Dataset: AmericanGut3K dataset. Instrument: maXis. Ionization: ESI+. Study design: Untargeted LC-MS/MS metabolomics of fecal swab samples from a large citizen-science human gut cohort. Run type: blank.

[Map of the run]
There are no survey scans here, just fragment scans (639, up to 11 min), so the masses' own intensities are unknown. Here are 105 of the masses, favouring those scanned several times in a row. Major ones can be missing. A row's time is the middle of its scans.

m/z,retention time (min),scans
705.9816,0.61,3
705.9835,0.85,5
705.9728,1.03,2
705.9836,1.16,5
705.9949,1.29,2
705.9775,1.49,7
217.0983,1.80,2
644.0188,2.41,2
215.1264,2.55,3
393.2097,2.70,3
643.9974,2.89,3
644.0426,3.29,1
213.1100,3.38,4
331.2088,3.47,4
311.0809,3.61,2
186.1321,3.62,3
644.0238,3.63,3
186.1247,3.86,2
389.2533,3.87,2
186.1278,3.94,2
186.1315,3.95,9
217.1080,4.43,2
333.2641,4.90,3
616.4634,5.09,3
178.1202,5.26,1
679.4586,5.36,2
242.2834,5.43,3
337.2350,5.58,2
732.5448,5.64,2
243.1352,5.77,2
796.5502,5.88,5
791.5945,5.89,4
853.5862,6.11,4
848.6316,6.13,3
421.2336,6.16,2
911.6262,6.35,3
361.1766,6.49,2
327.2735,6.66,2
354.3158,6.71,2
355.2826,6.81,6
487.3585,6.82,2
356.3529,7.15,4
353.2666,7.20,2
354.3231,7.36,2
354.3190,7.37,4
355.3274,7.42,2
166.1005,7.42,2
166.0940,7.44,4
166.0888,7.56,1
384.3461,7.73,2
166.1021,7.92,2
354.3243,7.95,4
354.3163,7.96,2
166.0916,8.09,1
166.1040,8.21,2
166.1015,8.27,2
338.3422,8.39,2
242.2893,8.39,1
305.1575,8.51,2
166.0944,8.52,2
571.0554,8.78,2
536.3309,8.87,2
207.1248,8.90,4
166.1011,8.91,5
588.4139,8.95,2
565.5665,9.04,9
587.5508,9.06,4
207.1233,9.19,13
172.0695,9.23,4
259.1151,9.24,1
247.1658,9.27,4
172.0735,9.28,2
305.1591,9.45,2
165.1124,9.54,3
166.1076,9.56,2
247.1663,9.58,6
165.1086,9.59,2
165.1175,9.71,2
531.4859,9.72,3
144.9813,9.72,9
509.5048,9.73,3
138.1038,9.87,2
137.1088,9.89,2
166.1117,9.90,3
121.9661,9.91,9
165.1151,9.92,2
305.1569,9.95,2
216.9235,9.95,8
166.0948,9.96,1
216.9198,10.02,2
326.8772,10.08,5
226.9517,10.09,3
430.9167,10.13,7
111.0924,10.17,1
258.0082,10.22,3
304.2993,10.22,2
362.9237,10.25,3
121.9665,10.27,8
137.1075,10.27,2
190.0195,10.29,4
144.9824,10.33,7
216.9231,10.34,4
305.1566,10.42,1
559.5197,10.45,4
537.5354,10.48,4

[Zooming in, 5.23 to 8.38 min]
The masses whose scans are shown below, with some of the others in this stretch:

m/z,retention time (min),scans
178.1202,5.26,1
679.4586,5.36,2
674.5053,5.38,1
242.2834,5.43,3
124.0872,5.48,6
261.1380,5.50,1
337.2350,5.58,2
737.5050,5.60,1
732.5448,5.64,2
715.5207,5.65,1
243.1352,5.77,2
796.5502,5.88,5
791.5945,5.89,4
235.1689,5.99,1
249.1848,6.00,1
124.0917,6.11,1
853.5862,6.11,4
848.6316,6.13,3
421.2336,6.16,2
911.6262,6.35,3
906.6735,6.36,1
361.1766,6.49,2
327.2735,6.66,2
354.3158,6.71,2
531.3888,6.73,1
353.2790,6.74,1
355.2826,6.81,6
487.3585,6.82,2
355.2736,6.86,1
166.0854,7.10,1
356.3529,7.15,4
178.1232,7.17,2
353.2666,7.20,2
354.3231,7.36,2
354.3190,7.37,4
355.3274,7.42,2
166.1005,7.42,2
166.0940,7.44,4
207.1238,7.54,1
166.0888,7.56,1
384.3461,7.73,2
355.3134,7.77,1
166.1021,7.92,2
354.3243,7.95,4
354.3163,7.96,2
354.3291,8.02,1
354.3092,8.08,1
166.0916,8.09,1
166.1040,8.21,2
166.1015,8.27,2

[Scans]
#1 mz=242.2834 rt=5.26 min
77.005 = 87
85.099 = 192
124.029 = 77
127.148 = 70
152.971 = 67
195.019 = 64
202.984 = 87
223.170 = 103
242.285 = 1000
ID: Best ion formula, uncertain: C16H36N+. A better scan would help confirm this.

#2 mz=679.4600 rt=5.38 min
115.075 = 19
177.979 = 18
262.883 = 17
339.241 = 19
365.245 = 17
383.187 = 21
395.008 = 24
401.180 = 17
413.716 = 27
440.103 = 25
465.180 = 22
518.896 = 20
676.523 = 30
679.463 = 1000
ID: Best ion formula, uncertain: C33H68NaO12+. Another ion of the same compound would help confirm this.

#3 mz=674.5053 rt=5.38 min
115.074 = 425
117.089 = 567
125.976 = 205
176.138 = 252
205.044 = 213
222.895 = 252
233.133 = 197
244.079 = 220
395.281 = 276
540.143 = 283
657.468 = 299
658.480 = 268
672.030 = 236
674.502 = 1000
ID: Best ion formula, uncertain: C33H72NO12+. A better scan would help confirm this. Some main peaks are unassigned, so the spectrum may be mixed.

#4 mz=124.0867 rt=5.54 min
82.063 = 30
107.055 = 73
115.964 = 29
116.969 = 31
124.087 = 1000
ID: C6H10N3+; most likely C6H9N3 as [M+H]+. No structure assigned.

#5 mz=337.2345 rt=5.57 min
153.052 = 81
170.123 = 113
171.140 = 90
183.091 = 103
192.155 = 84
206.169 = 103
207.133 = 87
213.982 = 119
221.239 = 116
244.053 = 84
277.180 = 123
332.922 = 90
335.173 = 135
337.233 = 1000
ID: Best ion formula, uncertain: C18H34NaO4+. A better scan would help confirm this.

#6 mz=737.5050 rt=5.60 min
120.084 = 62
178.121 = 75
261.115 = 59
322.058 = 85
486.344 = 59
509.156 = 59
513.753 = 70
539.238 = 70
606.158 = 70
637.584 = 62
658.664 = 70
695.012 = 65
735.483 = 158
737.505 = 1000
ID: Best ion formula, uncertain: C36H74NaO13+. Another ion of the same compound would help confirm this.

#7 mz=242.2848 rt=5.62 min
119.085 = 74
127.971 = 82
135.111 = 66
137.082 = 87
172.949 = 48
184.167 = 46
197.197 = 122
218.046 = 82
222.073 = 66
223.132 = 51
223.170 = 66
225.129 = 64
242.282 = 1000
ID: Best ion formula, uncertain: C16H36N+. A better scan would help confirm this.

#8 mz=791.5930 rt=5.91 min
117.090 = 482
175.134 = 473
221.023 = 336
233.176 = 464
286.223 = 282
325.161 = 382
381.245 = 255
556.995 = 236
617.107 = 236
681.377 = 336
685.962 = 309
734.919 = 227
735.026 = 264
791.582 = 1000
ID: Best ion formula, uncertain: C42H84N2O9P+. A better scan would help confirm this.

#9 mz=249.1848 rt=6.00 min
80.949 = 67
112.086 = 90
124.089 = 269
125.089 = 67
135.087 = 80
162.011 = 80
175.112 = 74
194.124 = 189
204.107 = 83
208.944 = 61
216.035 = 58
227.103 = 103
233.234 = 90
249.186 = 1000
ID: Best ion formula, uncertain: C16H25O2+. A better scan would help confirm this.

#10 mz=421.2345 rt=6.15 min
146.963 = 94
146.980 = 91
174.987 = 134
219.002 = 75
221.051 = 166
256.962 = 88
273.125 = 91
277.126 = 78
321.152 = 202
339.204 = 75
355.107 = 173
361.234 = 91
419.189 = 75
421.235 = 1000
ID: Best ion formula, uncertain: C18H39NaO7P+.

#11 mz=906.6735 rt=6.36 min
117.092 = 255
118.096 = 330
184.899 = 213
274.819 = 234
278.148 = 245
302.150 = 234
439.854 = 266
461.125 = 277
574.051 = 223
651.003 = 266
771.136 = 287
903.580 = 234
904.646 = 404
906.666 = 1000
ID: Best ion formula, uncertain: C45H96NO16+. A better scan would help confirm this. Some main peaks are unassigned, so the spectrum may be mixed.

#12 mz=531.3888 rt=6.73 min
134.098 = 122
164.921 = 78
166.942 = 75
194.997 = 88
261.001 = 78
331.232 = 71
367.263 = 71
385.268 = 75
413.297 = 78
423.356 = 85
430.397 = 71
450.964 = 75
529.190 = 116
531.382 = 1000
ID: Best ion formula, uncertain: C27H56NaO8+. Another ion of the same compound would help confirm this.

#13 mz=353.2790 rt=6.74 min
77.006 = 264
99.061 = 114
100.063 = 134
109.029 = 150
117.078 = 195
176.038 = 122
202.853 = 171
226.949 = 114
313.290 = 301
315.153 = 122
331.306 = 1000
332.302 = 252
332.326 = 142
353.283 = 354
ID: Small ions: 109.029 C6H5O2+.

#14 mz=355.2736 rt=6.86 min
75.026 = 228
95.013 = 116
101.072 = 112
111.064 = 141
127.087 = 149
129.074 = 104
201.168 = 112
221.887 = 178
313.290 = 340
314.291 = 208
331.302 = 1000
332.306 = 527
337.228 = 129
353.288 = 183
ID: Small ions: 101.072 C4H9N2O+, 95.013 C5H3O2+.

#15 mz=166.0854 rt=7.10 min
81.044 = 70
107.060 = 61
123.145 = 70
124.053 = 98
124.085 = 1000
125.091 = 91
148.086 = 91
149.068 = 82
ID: Best ion formula, uncertain: C9H12NO2+. A better scan would help confirm this.

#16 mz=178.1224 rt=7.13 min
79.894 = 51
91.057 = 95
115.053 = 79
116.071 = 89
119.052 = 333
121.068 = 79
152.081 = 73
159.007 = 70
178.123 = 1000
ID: Ion formula C11H16NO+; adduct and structure open.

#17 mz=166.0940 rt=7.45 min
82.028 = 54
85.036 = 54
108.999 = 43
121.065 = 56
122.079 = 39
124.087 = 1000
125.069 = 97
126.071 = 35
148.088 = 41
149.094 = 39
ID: Unknown.

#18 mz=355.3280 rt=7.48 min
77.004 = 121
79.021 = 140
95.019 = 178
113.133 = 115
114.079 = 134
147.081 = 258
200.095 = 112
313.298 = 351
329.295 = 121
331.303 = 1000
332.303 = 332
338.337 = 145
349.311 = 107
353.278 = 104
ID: Small ions: 113.133 C8H17+.

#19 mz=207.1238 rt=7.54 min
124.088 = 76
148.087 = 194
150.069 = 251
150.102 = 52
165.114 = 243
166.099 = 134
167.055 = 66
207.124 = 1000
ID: Ion formula C10H15N4O+; adduct and structure open.

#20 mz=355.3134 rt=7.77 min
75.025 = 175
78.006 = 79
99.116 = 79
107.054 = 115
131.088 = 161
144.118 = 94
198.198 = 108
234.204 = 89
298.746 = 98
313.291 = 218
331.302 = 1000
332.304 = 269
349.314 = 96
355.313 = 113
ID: Small ions: 99.116 C7H15+.

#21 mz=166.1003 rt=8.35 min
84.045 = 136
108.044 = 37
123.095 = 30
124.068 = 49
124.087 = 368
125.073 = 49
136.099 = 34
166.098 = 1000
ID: C8H12N3O+; most likely C8H11N3O as [M+H]+. No structure assigned. Confidence 0.77.
Assigned peaks:
- 166.098 C8H12N3O+ precursor
- 124.087 C6H10N3+ (loss of C2H2O)
- 108.044 C6H6NO+ (loss of C2H6N2)
- 84.045 C4H6NO+ (loss of C4H6N2)
Structure candidates for C8H11N3O [M+H]+, most likely first:
- N-(2,4-diaminophenyl)acetamide, CC(=O)Nc1ccc(N)cc1N, p=6%
- CC(=O)Nc1ccc(C)c(N)n1 (in silico), p=5%
- CC(=O)Nc1nc(N)ccc1C (in silico), p=4%
- CC(=O)Nc1cc(C)cc(N)n1 (in silico), p=4%
- none of these, p=81%

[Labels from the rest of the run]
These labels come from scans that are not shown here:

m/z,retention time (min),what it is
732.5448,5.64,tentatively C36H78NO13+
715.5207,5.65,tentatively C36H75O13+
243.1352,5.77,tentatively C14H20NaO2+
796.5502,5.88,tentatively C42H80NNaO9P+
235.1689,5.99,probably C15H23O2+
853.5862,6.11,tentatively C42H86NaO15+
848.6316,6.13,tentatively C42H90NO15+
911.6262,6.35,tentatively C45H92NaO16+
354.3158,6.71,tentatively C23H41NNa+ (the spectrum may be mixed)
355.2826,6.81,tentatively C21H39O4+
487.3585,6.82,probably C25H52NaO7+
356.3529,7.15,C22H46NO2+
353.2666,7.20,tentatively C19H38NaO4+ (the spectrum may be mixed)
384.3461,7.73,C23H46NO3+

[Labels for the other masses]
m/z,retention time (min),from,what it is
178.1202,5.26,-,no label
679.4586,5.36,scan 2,tentatively C33H68NaO12+
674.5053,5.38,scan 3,tentatively C33H72NO12+ (the spectrum may be mixed)
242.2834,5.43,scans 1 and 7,tentatively C16H36N+
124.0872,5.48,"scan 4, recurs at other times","probably C6H9N3 [M+H]+ (perhaps background, or a peak's tail)"
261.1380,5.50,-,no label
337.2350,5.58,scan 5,tentatively C18H34NaO4+
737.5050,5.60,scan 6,tentatively C36H74NaO13+
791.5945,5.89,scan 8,tentatively C42H84N2O9P+
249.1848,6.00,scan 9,tentatively C16H25O2+
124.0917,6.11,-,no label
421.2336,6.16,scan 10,tentatively C18H39NaO7P+
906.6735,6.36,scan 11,tentatively C45H96NO16+ (the spectrum may be mixed)
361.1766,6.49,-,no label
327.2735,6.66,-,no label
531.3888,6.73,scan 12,tentatively C27H56NaO8+
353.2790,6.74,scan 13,no label
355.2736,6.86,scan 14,no label
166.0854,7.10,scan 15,tentatively C9H12NO2+
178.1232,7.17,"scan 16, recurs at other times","probably C11H16NO+ (perhaps background, or a peak's tail)"
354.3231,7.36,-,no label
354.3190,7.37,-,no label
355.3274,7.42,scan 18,no label
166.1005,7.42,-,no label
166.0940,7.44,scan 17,no label
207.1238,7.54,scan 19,probably C10H15N4O+
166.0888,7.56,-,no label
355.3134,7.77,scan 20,no label
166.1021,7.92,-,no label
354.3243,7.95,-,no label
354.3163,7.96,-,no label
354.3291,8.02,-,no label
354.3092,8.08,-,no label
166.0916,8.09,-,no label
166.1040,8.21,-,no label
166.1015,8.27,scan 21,probably C8H11N3O [M+H]+